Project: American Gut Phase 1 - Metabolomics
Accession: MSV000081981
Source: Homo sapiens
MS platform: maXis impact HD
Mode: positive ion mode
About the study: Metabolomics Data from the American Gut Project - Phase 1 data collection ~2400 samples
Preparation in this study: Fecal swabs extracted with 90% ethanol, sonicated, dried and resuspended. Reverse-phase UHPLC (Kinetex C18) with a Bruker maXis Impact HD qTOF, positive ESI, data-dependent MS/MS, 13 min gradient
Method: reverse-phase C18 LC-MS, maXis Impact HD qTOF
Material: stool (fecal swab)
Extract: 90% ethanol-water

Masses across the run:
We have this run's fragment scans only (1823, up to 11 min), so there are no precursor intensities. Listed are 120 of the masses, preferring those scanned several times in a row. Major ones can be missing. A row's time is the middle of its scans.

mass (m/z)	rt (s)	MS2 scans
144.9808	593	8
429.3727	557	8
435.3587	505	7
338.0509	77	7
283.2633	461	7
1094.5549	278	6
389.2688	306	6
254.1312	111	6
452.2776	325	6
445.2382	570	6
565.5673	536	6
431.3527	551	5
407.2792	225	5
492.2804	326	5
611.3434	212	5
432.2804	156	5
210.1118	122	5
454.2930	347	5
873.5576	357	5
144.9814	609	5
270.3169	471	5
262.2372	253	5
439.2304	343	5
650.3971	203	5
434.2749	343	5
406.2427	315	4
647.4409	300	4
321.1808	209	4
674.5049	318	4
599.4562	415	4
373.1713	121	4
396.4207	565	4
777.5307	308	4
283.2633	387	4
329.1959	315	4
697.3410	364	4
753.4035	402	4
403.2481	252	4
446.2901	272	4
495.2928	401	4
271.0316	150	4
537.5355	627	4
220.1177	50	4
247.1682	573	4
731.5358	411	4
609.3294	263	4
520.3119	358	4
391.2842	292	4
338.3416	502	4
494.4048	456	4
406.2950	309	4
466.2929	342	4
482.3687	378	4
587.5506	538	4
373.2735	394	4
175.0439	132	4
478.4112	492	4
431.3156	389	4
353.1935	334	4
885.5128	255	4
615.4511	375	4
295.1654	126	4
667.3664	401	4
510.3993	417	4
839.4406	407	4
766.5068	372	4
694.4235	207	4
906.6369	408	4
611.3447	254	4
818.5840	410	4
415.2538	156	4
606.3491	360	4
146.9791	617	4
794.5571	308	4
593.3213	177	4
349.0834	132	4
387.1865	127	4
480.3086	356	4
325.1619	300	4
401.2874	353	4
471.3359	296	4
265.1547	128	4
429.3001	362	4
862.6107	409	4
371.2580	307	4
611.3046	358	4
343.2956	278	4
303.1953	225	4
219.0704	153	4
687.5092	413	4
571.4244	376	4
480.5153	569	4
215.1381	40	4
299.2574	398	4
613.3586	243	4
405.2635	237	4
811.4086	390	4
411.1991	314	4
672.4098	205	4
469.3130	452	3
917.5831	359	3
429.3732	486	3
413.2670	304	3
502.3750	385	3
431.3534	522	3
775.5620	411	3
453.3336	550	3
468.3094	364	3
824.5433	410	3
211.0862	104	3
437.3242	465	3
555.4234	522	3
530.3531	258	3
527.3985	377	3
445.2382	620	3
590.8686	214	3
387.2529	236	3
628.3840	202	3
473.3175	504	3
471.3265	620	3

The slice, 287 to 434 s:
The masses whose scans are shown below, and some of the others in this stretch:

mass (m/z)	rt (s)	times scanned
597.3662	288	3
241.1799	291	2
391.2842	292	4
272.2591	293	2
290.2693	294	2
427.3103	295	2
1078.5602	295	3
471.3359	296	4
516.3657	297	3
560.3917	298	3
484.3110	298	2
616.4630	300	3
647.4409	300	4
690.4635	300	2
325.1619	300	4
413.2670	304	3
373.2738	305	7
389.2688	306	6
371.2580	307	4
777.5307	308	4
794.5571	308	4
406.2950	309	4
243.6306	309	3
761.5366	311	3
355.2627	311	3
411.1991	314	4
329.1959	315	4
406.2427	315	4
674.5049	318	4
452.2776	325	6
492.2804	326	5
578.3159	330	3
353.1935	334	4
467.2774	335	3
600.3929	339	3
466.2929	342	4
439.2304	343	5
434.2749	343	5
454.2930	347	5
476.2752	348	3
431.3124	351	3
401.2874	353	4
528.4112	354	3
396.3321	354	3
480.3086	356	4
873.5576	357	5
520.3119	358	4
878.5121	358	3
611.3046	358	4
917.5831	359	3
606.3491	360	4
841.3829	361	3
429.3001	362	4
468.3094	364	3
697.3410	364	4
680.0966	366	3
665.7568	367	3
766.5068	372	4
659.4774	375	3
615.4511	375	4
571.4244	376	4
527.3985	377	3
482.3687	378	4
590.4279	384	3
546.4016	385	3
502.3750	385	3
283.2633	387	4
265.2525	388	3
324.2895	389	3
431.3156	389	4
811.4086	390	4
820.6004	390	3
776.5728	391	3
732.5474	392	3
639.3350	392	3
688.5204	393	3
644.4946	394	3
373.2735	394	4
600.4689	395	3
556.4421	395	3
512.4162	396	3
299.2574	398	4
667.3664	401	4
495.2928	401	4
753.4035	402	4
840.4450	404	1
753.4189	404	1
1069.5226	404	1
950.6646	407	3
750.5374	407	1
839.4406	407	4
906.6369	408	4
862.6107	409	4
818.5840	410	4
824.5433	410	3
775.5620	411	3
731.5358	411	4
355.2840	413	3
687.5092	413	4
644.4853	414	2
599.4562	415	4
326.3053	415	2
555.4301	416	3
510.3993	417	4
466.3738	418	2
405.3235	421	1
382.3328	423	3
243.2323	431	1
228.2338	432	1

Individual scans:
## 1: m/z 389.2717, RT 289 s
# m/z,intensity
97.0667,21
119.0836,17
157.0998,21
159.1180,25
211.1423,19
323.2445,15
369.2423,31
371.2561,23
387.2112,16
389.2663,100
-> By mass alone: 157.0998 C12H13+.

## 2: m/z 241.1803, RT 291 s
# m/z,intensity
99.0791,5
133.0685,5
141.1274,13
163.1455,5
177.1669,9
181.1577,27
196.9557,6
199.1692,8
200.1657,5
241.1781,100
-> Precursor loses C2H2O to 199.1692, C2H4O2 to 181.1577. Best ion formula, uncertain: C14H25O3+.

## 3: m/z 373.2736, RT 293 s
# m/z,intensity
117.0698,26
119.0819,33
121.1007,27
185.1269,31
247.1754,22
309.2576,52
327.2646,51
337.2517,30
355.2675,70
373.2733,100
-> Precursor loses 2 H2O to 337.2517, CH2O2 + H2O to 309.2576. By mass alone: 121.1007 C9H13+, 117.0698 C9H9+.

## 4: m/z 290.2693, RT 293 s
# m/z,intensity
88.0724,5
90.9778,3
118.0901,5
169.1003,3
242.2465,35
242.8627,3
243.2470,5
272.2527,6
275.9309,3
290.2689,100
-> Ion C16H36NO3+, likely [M+H]+ of C16H35NO3; structure open. This scan alone may not settle the call.

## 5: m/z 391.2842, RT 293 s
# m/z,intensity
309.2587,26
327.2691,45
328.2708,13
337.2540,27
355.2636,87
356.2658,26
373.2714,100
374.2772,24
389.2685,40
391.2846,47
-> Precursor loses H2O to 373.2714, 2 H2O to 355.2636. Tentatively 12-Ketolithocholic acid, CC(CCC(=O)O)C1CCC2C3CCC4CC(O)CCC4(C)C3CC(=O)C12C (C24H38O4, [M+H]+).

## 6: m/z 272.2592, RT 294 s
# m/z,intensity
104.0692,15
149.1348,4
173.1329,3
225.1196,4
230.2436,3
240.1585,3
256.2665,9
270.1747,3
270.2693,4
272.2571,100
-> Best ion formula, uncertain: C16H34NO2+.

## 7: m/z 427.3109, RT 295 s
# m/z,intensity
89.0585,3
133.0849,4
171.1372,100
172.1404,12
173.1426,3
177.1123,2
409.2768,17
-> Ranked ion formulas (unconfirmed): C22H43N4O2S+, score 0.19.

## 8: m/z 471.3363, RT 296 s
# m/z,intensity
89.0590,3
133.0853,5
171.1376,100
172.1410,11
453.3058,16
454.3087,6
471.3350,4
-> By mass alone: 171.1376 C10H19O2+. Ranked ion formulas (unconfirmed): C24H47N4O3S+, score 0.12.

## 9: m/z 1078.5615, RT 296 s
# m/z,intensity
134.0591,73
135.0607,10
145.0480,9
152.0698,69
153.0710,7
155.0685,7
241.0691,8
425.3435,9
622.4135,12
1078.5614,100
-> Best ion formula, uncertain: C55H84NO20+.
Ranked candidates for C55H83NO20 [M+H]+:
CNc1ccccc1C(=O)OC1C(=O)C2(CO)C(O)CC3(C)C(=CCC4C5(C)CCC(OC6OC(COC7OC(COC8OCC(O)C(O)C8O)C(O)C(O)C7O)C(O)C(O)C6O)C(C)(C)C5CCC43C)C2CC1(C)C (0.20)
avenacin B-1, CNc1ccccc1C(=O)OC1CC2(C)C(O)CC3(C)C4(C)CCC5C(C)(C)C(OC6OCC(OC7OC(CO)C(O)C(O)C7O)C(O)C6OC6OC(CO)C(O)C(O)C6O)CCC5(C)C4CC4OC43C2CC1(C)C=O (0.07)
CNc1ccc(C(=O)OC2CC3(C)CCC4(C)C5(C)CCC6C(C)(C)C(OC7OCC(OC8OC(CO)C(O)C(O)C8O)C(O)C7OC7OC(CO)C(O)C(O)C7O)CCC6(C)C5CC5OC54C3(O)CC2(C)C=O)cc1 (0.04)
not listed (0.69)

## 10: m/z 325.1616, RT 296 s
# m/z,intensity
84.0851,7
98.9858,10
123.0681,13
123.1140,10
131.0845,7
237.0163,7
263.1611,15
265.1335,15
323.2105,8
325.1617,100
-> Best ion formula, uncertain: C15H26NaO6+. This scan alone may not settle the call.

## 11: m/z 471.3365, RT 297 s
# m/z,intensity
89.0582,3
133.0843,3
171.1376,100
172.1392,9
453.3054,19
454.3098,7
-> By mass alone: 171.1376 C10H19O2+. Ranked ion formulas (unconfirmed): C24H47N4O3S+, score 0.14.

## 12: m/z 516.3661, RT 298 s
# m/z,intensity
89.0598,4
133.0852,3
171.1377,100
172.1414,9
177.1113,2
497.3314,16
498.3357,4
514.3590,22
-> By mass alone: 171.1377 C10H19O2+. Ranked ion formulas (unconfirmed): C31H50NO5+, score 0.14.

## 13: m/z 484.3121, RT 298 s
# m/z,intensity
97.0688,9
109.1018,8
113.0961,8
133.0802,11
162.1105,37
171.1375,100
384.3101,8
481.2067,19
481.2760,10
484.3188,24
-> Likely CCCCCCCC(=O)OCCOCCOCCOCCOCCOCCOCC(=O)O (C22H42O10, [M+NH4]+). Class: Carboxylic acids and derivatives. This scan alone may not settle the call.
Ranked candidates for C22H42O10 [M+NH4]+:
CCCCCCCC(=O)OCCOCCOCCOCCOCCOCCOCC(=O)O (0.70)
not listed (0.30)

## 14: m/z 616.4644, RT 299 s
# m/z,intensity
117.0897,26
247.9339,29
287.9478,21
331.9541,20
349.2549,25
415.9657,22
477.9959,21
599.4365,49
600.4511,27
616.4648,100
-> Precursor loses NH3 to 599.4365. Best ion formula, uncertain: C30H66NO11+. This scan alone may not settle the call. Some main peaks are unassigned, so the spectrum may be mixed.

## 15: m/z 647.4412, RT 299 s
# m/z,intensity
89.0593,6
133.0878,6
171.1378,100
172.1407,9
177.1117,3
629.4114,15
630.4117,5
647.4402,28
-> By mass alone: 171.1378 C10H19O2+, 89.0593 C4H9O2+.

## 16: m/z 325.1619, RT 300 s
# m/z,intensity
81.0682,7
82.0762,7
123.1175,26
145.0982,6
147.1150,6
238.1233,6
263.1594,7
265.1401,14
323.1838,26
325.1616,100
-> Precursor loses C2H4O2 to 265.1401, C6H12O6 to 145.0982. Best ion formula, uncertain: C15H26NaO6+.

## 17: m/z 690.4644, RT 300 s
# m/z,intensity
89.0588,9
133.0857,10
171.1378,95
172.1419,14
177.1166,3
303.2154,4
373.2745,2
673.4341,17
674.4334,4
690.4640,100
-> Precursor loses NH3 to 673.4341. Likely CCCCCCCC(=O)OCCOCCOCCOCCOCCOCCOCCOCCOCCOCCOCCOCCO (C32H64O14, [M+NH4]+). Class: Fatty Acyls.
Ranked candidates for C32H64O14 [M+NH4]+:
CCCCCCCC(=O)OCCOCCOCCOCCOCCOCCOCCOCCOCCOCCOCCOCCO (0.78)
not listed (0.22)

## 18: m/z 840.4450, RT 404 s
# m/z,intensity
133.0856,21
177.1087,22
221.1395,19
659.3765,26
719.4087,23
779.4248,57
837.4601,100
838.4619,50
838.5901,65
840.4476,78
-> Best ion formula, uncertain: C41H68NaO16+. What was isolated is the M+1 isotope of that ion.

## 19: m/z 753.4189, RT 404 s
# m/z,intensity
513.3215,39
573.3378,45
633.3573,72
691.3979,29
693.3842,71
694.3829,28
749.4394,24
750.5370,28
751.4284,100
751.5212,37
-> Not annotated.

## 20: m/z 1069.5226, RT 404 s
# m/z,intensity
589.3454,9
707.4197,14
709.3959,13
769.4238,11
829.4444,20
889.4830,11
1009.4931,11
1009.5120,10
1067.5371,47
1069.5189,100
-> Best ion formula, uncertain: C51H82NaO22+. This scan alone may not settle the call.

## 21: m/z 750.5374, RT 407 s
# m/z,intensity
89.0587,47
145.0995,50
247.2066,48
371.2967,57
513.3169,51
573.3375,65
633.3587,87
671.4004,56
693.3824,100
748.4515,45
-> By mass alone: 89.0587 C4H9O2+. Often a marker: 89.0587 (polyethylene glycol unit); isomers are possible.

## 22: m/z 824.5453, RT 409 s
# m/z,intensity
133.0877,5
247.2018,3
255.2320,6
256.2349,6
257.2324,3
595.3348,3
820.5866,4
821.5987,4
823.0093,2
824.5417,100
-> No confident match or formula.

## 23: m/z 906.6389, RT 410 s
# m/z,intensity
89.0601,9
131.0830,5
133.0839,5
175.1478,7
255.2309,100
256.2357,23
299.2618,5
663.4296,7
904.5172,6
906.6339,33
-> Likely CCCCCCCCCCCCCC(=O)OCCOCCOCCOCCOCCOCCOCCOCCOCCOCCOCCOCCOCCOCCOCCO or a close isomer (C44H88O17, [M+NH4]+). Class: Fatty Acyls. This scan alone may not settle the call.

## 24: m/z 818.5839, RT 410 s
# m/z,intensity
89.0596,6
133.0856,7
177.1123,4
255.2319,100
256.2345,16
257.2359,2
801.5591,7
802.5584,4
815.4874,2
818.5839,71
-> Likely CCCCCCCCCCCCCC(=O)OCCOCCOCCOCCOCCOCCOCCOCCOCCOCCOCCOCCOCCO or a close isomer (C40H80O15, [M+NH4]+). Class: Fatty Acyls.

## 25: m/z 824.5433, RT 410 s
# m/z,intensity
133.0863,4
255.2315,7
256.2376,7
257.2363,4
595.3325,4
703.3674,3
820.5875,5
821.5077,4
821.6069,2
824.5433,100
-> By mass alone: 133.0863 C6H13O3+. Often a marker: 133.0863 (polyethylene glycol unit); isomers are possible.

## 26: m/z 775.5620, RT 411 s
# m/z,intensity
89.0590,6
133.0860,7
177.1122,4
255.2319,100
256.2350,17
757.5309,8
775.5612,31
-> Best ion formula, uncertain: C39H81O14+. What was isolated is the M+2 isotope of that ion.

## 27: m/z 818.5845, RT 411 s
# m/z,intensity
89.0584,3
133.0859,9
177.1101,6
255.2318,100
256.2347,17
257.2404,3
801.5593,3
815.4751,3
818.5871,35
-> Tentatively CCCCCCCCCCCCCC(=O)OCCOCCOCCOCCOCCOCCOCCOCCOCCOCCOCCOCCOCCO or a related isomer (C40H80O15, [M+NH4]+). This scan alone may not settle the call.

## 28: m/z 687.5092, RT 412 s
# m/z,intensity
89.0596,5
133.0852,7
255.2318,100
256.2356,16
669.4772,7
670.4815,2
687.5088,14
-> Best ion formula, uncertain: C35H73O12+. Class: Organooxygen compounds. What was isolated is the M+2 isotope of that ion.

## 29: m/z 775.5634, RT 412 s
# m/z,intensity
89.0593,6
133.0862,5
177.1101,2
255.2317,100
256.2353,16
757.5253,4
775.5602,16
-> Best ion formula, uncertain: C39H81O14+. What was isolated is the M+2 isotope of that ion.

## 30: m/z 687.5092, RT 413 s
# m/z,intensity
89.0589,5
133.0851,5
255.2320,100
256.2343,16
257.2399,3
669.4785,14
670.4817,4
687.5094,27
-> Best ion formula, uncertain: C35H73O12+. What was isolated is the M+2 isotope of that ion.

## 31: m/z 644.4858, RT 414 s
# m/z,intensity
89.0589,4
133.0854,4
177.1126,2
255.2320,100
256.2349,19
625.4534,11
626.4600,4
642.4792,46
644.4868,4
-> Best ion formula, uncertain: C34H71KNO7+. Another ion of the same compound would help confirm this.

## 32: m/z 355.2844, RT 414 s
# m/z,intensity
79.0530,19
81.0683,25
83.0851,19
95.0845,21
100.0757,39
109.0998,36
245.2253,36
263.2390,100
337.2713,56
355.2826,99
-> Precursor loses H2O to 337.2713. The ion is C21H39O4+.

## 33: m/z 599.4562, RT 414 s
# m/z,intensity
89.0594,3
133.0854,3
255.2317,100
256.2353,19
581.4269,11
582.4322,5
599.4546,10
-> Best ion formula, uncertain: C31H65O10+. What was isolated is the M+2 isotope of that ion.

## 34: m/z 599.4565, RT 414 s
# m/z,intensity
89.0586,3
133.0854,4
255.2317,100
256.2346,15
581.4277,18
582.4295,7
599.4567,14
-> Best ion formula, uncertain: C31H65O10+. What was isolated is the M+2 isotope of that ion.

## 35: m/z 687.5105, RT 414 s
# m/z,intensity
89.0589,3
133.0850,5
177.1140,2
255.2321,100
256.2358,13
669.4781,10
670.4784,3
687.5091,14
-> Best ion formula, uncertain: C35H73O12+. What was isolated is the M+2 isotope of that ion.

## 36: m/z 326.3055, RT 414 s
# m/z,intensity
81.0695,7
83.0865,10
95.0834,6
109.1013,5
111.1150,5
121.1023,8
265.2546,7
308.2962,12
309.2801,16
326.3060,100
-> The ion is C20H40NO2+.

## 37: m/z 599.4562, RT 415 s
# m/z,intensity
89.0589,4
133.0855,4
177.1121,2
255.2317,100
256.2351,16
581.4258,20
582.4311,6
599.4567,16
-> Best ion formula, uncertain: C31H65O10+. What was isolated is the M+2 isotope of that ion.

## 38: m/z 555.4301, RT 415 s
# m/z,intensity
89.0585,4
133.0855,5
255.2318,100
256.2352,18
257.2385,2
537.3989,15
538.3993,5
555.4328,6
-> Best ion formula, uncertain: C29H61O9+. What was isolated is the M+2 isotope of that ion.

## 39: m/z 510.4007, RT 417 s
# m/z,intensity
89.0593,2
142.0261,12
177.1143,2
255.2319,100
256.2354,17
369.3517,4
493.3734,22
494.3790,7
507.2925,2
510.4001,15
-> Precursor loses NH3 to 493.3734. Tentatively CCCCCCCCCCCCCC(=O)OCCOCCOCCOCCOCCOCCO or a related isomer (C26H52O8, [M+NH4]+). Class: Fatty Acyls.

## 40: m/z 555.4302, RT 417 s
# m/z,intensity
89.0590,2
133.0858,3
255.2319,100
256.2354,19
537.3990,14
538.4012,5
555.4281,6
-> Best ion formula, uncertain: C29H61O9+. What was isolated is the M+2 isotope of that ion.

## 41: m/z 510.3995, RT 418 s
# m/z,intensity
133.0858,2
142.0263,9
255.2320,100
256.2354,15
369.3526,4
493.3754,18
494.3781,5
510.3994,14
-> Tentatively CCCCCCCCCCCCCC(=O)OCCOCCOCCOCCOCCOCCO or a related isomer (C26H52O8, [M+NH4]+). Class: Fatty Acyls.

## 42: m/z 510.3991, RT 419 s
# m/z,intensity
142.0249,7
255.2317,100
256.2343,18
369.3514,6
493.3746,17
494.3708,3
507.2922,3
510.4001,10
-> Tentatively CCCCCCCCCCCCCC(=O)OCCOCCOCCOCCOCCOCCO or a related isomer (C26H52O8, [M+NH4]+). Class: Fatty Acyls.

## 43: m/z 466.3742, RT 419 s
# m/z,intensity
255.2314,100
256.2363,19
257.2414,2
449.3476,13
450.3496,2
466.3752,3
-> Precursor loses NH3 to 449.3476. Tentatively CCCCCCCCCCCCCC(=O)OCCOCCOCCOCCOCCO or a related isomer (C24H48O7, [M+NH4]+).

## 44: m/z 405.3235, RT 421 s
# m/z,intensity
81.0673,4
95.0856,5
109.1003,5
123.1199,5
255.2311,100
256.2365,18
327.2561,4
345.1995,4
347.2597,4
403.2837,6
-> Ion C22H45O6+, likely [M+H]+ of C22H44O6; structure open. Class: Fatty Acyls.
Ranked candidates for C22H44O6 [M+H]+:
2-[2-[2-(2-hydroxyethoxy)ethoxy]ethoxy]ethyl tetradecanoate, CCCCCCCCCCCCCC(=O)OCCOCCOCCOCCO (0.48)
not listed (0.52)

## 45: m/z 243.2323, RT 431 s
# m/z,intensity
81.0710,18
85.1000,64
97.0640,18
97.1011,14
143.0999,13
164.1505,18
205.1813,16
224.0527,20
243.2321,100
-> Ion C15H31O2+, likely [M+H]+ of C15H30O2; structure open.
Ranked candidates for C15H30O2 [M+H]+:
Pentadecanoic acid, CCCCCCCCCCCCCCC(=O)O (0.18)
6-butyldecyl formate, CCCCC(CCCC)CCCCCOC=O (0.04)
not listed (0.78)

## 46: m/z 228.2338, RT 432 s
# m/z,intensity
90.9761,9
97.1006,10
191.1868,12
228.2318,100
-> The ion is C14H30NO+. This scan alone may not settle the call.

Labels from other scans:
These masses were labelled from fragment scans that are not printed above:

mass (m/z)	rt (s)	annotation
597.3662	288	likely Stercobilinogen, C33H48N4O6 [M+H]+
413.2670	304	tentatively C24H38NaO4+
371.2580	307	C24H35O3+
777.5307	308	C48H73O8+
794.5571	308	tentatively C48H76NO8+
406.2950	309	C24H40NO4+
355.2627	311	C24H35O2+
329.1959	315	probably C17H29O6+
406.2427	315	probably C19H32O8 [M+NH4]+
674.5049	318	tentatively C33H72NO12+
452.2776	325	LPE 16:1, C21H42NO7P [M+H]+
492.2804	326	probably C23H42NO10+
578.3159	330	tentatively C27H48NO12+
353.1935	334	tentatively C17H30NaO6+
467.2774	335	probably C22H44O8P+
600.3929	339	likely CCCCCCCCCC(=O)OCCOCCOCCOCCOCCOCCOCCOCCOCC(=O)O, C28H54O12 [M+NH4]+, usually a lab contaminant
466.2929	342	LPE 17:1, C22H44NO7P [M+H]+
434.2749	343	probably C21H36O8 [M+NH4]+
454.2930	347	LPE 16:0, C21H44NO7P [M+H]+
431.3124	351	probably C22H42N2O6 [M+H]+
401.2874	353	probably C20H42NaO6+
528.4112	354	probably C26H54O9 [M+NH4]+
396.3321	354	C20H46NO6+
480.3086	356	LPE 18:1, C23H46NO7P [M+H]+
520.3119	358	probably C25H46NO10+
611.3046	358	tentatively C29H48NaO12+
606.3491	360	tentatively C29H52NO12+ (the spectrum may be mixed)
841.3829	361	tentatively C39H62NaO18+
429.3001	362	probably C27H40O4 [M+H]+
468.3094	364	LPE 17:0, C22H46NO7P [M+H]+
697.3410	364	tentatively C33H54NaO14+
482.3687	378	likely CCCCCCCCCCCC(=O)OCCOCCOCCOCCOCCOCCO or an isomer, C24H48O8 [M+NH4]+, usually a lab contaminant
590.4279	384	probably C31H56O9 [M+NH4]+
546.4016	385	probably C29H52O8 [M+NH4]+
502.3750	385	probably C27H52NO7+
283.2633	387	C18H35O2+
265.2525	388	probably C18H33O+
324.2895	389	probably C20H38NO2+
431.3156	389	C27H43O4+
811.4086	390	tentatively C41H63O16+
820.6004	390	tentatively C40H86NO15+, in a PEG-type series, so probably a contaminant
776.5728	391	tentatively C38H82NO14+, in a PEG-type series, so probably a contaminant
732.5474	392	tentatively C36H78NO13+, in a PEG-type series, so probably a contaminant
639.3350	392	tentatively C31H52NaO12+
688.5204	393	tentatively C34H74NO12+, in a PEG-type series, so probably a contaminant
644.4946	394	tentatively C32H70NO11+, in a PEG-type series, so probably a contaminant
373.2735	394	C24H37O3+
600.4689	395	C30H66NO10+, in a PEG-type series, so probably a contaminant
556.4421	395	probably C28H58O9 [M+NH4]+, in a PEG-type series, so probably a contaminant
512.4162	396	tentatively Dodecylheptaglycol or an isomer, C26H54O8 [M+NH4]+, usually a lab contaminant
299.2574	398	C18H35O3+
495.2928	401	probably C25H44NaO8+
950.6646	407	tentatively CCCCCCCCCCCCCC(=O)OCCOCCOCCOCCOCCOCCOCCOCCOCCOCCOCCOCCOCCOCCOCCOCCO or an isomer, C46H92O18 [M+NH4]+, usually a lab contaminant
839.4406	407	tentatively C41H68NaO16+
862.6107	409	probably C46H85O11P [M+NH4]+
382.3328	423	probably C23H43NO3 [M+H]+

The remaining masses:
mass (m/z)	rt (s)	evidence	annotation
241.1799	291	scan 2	tentatively C14H25O3+
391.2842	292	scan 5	tentatively 12-Ketolithocholic acid, C24H38O4 [M+H]+
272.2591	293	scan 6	tentatively C16H34NO2+
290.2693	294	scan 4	probably C16H35NO3 [M+H]+
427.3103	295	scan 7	no label
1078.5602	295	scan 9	tentatively C55H84NO20+
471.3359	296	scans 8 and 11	no label
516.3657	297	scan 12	no label
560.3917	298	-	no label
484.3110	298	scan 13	likely CCCCCCCC(=O)OCCOCCOCCOCCOCCOCCOCC(=O)O, C22H42O10 [M+NH4]+, usually a lab contaminant
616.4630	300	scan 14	tentatively C30H66NO11+ (the spectrum may be mixed)
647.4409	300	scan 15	no label
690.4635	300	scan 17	likely CCCCCCCC(=O)OCCOCCOCCOCCOCCOCCOCCOCCOCCOCCOCCOCCO, C32H64O14 [M+NH4]+, usually a lab contaminant
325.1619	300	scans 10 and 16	tentatively C15H26NaO6+
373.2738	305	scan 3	no label
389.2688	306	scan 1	no label
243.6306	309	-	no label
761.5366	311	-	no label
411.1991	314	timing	probably [M+Na]+ of the molecule that gives 406.2427 (C19H32O8)
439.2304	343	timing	probably [M+Na]+ of the molecule that gives 434.2749 (C21H36O8)
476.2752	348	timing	probably [M+Na]+ of the molecule that gives 454.2930 (LPE 16:0)
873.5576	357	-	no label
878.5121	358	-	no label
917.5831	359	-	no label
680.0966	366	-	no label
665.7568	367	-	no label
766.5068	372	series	probably a PEG-type polymer or detergent, in a series with steps of C2H4O
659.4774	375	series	probably a PEG-type polymer or detergent, in a series with steps of C2H4O
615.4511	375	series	probably a PEG-type polymer or detergent, in a series with steps of C2H4O
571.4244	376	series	probably a PEG-type polymer or detergent, in a series with steps of C2H4O
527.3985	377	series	probably a PEG-type polymer or detergent, in a series with steps of C2H4O
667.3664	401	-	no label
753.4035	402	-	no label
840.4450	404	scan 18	perhaps an isotope peak of C41H68NaO16+
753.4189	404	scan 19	no label
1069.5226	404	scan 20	tentatively C51H82NaO22+
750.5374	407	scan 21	no label
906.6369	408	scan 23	likely CCCCCCCCCCCCCC(=O)OCCOCCOCCOCCOCCOCCOCCOCCOCCOCCOCCOCCOCCOCCOCCO or an isomer, C44H88O17 [M+NH4]+, usually a lab contaminant
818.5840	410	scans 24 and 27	likely CCCCCCCCCCCCCC(=O)OCCOCCOCCOCCOCCOCCOCCOCCOCCOCCOCCOCCOCCO or an isomer, C40H80O15 [M+NH4]+, usually a lab contaminant
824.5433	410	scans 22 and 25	no label
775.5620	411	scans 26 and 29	perhaps an isotope peak of C39H81O14+
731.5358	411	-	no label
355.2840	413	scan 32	probably C21H39O4+
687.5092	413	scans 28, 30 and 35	perhaps an isotope peak of C35H73O12+
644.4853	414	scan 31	tentatively C34H71KNO7+
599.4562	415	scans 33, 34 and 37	perhaps an isotope peak of C31H65O10+
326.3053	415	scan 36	probably C20H40NO2+
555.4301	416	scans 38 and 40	perhaps an isotope peak of C29H61O9+
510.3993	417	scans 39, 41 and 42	tentatively CCCCCCCCCCCCCC(=O)OCCOCCOCCOCCOCCOCCO or an isomer, C26H52O8 [M+NH4]+, usually a lab contaminant
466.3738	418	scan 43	tentatively CCCCCCCCCCCCCC(=O)OCCOCCOCCOCCOCCO or an isomer, C24H48O7 [M+NH4]+, usually a lab contaminant
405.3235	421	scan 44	probably C22H44O6 [M+H]+
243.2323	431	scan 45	probably C15H30O2 [M+H]+
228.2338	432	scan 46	probably C14H30NO+

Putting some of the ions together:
- At 315 s, 2 masses probably come from one molecule, C19H32O8: 406.2427 [M+NH4]+ and 411.1991 [M+Na]+.
- At 343 s, 2 masses probably come from one molecule, C21H36O8: 434.2749 [M+NH4]+ and 439.2304 [M+Na]+.
- At 347 s, 2 masses probably come from one molecule, LPE 16:0 (C21H44NO7P): 454.2930 [M+H]+ and 476.2752 [M+Na]+.